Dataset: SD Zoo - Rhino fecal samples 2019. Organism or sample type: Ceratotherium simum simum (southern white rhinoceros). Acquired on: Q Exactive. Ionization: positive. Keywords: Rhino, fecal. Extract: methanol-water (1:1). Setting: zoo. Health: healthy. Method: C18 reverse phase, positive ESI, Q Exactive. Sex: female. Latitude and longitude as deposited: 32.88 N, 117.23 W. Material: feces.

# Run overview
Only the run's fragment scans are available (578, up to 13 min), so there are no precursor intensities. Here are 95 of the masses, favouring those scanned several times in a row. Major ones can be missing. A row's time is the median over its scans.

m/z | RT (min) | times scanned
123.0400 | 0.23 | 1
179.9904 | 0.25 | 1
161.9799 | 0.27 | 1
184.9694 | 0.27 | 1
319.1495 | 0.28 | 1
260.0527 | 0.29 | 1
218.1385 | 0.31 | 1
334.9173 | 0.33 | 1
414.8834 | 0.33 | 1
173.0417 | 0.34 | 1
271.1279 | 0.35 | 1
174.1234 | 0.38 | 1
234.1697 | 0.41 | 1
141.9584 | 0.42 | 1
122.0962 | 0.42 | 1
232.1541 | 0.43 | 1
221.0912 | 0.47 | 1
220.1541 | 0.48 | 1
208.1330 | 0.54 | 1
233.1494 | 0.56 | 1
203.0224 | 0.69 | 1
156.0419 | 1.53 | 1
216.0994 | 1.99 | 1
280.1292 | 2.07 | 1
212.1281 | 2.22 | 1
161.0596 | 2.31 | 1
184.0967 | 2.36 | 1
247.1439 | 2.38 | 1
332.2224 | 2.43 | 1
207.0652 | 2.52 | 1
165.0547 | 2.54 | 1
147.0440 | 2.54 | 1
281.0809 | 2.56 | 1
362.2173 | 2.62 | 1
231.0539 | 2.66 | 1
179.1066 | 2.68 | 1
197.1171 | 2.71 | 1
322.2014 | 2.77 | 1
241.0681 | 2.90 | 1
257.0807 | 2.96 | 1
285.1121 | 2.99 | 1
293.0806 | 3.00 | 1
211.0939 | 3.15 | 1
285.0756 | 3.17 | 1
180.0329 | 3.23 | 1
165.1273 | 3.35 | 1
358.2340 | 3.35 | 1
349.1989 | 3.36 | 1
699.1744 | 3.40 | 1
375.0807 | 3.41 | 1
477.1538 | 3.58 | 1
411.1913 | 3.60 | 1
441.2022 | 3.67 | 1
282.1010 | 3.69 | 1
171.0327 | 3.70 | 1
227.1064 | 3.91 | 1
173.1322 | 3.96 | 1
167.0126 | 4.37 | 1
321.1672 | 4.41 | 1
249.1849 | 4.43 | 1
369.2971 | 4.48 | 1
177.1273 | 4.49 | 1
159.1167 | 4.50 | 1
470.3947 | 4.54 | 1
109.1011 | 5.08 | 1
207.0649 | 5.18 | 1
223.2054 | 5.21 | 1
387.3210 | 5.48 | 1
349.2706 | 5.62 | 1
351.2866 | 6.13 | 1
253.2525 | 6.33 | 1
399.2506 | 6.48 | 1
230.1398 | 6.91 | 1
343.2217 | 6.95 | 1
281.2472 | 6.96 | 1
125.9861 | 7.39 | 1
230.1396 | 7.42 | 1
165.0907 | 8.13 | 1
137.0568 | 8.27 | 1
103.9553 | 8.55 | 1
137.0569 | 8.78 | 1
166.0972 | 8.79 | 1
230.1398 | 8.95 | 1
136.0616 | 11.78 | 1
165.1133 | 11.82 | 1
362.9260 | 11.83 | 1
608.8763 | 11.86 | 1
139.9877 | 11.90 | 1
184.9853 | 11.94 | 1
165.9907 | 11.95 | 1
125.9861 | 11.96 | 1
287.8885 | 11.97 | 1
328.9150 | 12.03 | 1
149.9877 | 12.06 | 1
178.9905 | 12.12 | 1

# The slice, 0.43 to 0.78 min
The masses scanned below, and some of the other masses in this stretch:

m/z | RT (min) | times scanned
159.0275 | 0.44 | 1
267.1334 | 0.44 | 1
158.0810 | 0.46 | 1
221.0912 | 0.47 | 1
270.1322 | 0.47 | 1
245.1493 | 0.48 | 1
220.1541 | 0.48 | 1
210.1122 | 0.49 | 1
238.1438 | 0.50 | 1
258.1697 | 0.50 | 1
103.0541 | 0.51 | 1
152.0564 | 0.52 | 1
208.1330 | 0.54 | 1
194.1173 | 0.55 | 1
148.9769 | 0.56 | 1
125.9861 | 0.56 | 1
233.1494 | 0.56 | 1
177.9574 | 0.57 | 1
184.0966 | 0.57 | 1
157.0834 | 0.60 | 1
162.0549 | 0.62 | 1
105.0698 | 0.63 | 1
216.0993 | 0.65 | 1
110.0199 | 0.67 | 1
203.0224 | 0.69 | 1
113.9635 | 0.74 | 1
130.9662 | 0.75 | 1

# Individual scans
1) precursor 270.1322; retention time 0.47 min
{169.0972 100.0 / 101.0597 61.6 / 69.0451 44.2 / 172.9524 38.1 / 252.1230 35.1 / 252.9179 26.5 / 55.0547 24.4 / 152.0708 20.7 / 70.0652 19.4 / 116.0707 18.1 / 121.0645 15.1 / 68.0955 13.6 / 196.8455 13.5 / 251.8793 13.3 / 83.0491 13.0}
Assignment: Candidate ion formulas, none certain: C7H21N5O4P+ 0.62. The first would be C7H20N5O4P as [M+H]+. Under C7H21N5O4P+: peaks explained: 70.0652 C4H8N+, 69.0451 C3H5N2+, 55.0547 C4H7+.

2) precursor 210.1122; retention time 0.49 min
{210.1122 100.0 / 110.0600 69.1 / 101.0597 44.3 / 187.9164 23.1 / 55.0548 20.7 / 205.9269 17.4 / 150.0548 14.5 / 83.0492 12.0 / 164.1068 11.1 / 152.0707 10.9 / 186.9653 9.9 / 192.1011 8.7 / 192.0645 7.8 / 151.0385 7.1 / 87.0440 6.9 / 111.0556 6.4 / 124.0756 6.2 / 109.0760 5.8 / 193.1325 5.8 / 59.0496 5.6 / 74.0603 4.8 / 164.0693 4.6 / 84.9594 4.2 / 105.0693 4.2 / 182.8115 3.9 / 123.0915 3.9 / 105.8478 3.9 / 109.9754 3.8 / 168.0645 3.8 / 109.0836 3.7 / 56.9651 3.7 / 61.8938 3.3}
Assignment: Likely formula C11H15NO3 ([M+H]+, ion C11H16NO3+).
Peak formulas, by exact mass: m/z 210.1122 precursor; m/z 192.1011 C11H14NO2+ (H2O lost); m/z 168.0645 C8H10NO3+ (C3H6 lost); m/z 164.1068 C10H14NO+ (CH2O2 lost); m/z 152.0707 C8H10NO2+ (C3H6O lost); m/z 151.0385 C8H7O3+ (C3H9N lost); m/z 150.0548 C8H8NO2+ (C3H8O lost); m/z 124.0756 C7H10NO+ (C4H6O2 lost); m/z 110.0600 C6H8NO+; m/z 105.0693 C8H9+; m/z 101.0597 C5H9O2+; m/z 87.0440 C4H7O2+; m/z 83.0492 C5H7O+; m/z 74.0603 C3H8NO+; m/z 59.0496 C3H7O+; m/z 55.0548 C4H7+

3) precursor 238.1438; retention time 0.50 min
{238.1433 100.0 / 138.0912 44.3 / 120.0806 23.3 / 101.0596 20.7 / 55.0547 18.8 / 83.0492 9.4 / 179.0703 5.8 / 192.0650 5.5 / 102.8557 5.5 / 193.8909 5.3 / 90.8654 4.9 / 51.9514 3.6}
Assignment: Likely formula C13H19NO3 ([M+H]+, ion C13H20NO3+).
Chance of each structure for C13H19NO3 [M+H]+: 7-Angelylretronecine, CC=C(C)C(=O)OC1CCN2CC=C(CO)C12 (0.38); CC=C(C)C(=O)OCC1=CCN2CCC(O)C12 (0.07); CC=C(C)C(=O)OCC1=CCN2CC(O)CC12 (0.06); CC=C(C)C(=O)OC1CC2C(CO)=CCN2C1 (0.05); other (0.44)
Peak formulas, by exact mass: m/z 238.1433 precursor; m/z 179.0703 C10H11O3+ (C3H9N lost); m/z 138.0912 C8H12NO+; m/z 120.0806 C8H10N+; m/z 101.0596 C5H9O2+; m/z 83.0492 C5H7O+; m/z 55.0547 C4H7+

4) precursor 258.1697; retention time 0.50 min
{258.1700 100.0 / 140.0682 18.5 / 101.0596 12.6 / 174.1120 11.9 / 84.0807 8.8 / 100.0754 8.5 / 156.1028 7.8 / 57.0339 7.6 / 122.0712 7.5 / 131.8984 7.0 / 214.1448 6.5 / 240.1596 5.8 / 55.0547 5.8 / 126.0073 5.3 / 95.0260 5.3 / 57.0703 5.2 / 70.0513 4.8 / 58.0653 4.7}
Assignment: Likely formula C13H23NO4 ([M+H]+, ion C13H24NO4+).
Chance of each structure for C13H23NO4 [M+H]+: butyl 2-(1,4-dioxa-9-azaspiro[4.5]decan-9-yl)acetate, CCCCOC(=O)CN1CCCC2(C1)OCCO2 (0.10); 1-O-tert-butyl 3-O-ethyl piperidine-1,3-dicarboxylate, CCOC(=O)C1CCCN(C(=O)OC(C)(C)C)C1 (0.05); 2-oxopropyl 5-[[(2S)-2-methylbutanoyl]amino]pentanoate, CCC(C)C(=O)NCCCCC(=O)OCC(C)=O (0.03); other (0.82)
Peak formulas, by exact mass: m/z 258.1700 precursor; m/z 240.1596 C13H22NO3+ (H2O lost); m/z 174.1120 C8H16NO3+ (C5H8O lost); m/z 156.1028 C8H14NO2+; m/z 101.0596 C5H9O2+; m/z 100.0754 C5H10NO+; m/z 84.0807 C5H10N+; m/z 58.0653 C3H8N+; m/z 57.0703 C4H9+; m/z 57.0339 C3H5O+; m/z 55.0547 C4H7+

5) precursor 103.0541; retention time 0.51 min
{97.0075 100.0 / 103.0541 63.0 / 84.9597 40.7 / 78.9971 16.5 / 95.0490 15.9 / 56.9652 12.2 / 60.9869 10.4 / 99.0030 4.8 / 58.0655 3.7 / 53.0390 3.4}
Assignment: The ion is C8H7+. May be an in-source fragment. Much of the strong signal is not assigned to this ion.

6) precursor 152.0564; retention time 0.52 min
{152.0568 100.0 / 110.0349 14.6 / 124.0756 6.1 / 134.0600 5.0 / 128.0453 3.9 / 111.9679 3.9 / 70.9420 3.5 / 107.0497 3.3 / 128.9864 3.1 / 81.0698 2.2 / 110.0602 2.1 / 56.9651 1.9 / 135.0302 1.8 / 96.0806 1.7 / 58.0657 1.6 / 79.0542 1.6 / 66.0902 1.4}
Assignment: The ion is C5H6N5O+.

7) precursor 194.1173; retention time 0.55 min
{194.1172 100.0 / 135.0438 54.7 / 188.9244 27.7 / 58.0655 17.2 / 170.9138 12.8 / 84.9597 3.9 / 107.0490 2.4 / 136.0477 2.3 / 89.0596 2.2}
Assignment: Tentatively (4-carboxyphenyl)methyl-trimethylazanium, C[N+](C)(C)Cc1ccc(C(=O)O)cc1 (C11H16NO2, [M]+).
Chance of each structure for C11H16NO2 [M]+: (4-carboxyphenyl)methyl-trimethylazanium, C[N+](C)(C)Cc1ccc(C(=O)O)cc1 (0.67); (3-carboxyphenyl)methyl-trimethylazanium, C[N+](C)(C)Cc1cccc(C(=O)O)c1 (0.03); other (0.30)
Peak formulas, by exact mass: m/z 194.1172 precursor; m/z 135.0438 C8H7O2+ (C3H9N lost); m/z 107.0490 C7H7O+ (C4H9NO lost); m/z 58.0655 C3H8N+

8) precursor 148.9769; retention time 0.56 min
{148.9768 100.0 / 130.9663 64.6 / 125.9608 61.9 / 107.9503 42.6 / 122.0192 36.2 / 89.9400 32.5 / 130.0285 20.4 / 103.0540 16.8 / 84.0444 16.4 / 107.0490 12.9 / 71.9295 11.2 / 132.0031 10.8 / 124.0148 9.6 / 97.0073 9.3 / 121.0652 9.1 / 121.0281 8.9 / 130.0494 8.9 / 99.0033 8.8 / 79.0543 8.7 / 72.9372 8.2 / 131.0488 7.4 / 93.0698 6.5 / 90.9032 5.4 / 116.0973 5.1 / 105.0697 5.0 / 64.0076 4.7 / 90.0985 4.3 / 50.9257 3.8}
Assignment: Likely inorganic or metal-containing ion.

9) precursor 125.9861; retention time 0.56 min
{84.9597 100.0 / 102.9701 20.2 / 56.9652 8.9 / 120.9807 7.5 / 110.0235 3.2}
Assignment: Probably not a sample metabolite as such: calcium adduct ion, CaC3H4NO2+.

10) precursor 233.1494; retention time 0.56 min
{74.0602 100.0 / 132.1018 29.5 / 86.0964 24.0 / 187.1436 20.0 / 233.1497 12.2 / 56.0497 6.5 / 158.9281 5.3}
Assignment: Likely formula C10H20N2O4 ([M+H]+, ion C10H21N2O4+). Likely class: Carboxylic acids and derivatives.
Peak formulas, by exact mass: m/z 233.1497 precursor; m/z 187.1436 C9H19N2O2+ (CH2O2 lost); m/z 132.1018 C6H14NO2+; m/z 86.0964 C5H12N+; m/z 74.0602 C3H8NO+; m/z 56.0497 C3H6N+

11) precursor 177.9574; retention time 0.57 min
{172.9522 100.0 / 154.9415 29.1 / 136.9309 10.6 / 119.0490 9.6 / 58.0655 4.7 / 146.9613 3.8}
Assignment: Likely inorganic or metal-containing ion.

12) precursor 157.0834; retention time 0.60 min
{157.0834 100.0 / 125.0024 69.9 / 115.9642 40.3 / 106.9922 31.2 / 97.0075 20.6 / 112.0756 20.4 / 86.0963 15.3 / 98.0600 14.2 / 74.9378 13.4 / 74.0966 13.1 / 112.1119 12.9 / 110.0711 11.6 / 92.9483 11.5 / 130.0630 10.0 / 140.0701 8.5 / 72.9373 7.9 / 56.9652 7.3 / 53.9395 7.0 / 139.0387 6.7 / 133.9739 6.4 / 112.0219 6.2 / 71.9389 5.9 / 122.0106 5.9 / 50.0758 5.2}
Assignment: Fragments with one fitting formula: 112.0756 C6H10NO+, 110.0711 C5H8N3+, 98.0600 C5H8NO+. Commonly read as 110.0711 (histidine immonium), though other structures fit.

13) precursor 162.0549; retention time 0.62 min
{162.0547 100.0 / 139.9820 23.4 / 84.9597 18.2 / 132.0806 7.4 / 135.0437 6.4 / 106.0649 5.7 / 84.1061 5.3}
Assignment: Best ion formula, uncertain: C9H8NO2+.

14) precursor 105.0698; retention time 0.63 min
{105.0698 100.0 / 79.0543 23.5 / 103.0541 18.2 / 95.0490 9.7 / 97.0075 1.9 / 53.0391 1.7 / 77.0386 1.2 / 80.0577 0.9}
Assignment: The ion is C8H9+.

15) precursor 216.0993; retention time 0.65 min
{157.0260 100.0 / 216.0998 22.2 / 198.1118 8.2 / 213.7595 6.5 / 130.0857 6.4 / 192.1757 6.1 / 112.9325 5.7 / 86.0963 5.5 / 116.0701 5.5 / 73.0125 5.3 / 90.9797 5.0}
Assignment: Likely formula C11H15NO2 ([M+Na]+, ion C11H15NNaO2+). A better scan would help confirm this.
Peak formulas, by exact mass: m/z 216.0998 precursor; m/z 157.0260 C8H6NaO2+ (C3H9N lost); m/z 130.0857 C6H12NO2+ (C5H3Na lost); m/z 116.0701 C5H10NO2+; m/z 90.9797 C3NaO2+; m/z 86.0963 C5H12N+

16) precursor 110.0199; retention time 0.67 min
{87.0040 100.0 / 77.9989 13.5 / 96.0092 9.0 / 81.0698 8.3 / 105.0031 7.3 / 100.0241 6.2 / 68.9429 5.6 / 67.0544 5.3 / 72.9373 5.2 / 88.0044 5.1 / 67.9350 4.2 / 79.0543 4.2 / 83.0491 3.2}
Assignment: Likely inorganic or metal-containing ion. A better scan would help confirm this.

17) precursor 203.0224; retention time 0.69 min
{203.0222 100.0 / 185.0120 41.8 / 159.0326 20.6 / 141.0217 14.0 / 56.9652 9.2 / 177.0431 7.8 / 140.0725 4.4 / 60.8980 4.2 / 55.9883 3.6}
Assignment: Probably not a sample metabolite as such: calcium adduct ion, CaC6H11O5+.

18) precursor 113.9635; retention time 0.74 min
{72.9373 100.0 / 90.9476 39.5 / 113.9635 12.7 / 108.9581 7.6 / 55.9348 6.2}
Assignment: Likely inorganic or metal-containing ion.

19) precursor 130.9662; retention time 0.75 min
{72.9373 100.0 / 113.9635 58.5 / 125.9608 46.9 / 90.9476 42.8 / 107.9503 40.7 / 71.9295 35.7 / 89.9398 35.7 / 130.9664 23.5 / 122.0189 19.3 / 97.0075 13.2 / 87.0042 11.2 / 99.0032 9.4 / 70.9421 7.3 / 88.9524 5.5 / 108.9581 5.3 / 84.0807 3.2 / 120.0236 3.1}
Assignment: Probably not a sample metabolite as such: iron adduct ion, FeC2H5NO2+.

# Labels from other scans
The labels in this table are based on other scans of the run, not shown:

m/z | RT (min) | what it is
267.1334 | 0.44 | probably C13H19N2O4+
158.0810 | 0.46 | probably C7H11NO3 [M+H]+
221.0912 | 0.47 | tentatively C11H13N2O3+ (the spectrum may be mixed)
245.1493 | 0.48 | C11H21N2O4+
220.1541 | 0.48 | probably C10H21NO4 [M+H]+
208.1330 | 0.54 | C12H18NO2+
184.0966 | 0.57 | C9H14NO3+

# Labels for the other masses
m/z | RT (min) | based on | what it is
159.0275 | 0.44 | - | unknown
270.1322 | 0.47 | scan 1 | unknown
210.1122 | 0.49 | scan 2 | probably C11H15NO3 [M+H]+
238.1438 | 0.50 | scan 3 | probably C13H19NO3 [M+H]+
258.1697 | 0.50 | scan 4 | probably C13H23NO4 [M+H]+
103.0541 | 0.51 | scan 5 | probably C8H7+ (the spectrum may be mixed)
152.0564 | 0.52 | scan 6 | probably C5H6N5O+
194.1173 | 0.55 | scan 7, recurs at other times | tentatively (4-carboxyphenyl)methyl-trimethylazanium, C11H16NO2 [M]+, usually a lab contaminant (perhaps background, or a peak's tail)
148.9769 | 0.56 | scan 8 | probably an inorganic or metal-containing ion
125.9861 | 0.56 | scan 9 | probably a calcium adduct ion
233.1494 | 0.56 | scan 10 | probably C10H20N2O4 [M+H]+
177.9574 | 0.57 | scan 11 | probably an inorganic or metal-containing ion
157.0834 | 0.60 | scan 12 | unknown
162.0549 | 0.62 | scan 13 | tentatively C9H8NO2+
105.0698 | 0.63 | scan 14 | probably C8H9+
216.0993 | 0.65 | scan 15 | probably C11H15NO2 [M+Na]+
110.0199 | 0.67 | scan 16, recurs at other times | probably an inorganic or metal-containing ion (perhaps background, or a peak's tail)
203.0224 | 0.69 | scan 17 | probably a calcium adduct ion
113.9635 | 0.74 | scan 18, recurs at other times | probably an inorganic or metal-containing ion (perhaps background, or a peak's tail)
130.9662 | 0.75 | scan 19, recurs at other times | probably an iron adduct ion (perhaps background, or a peak's tail)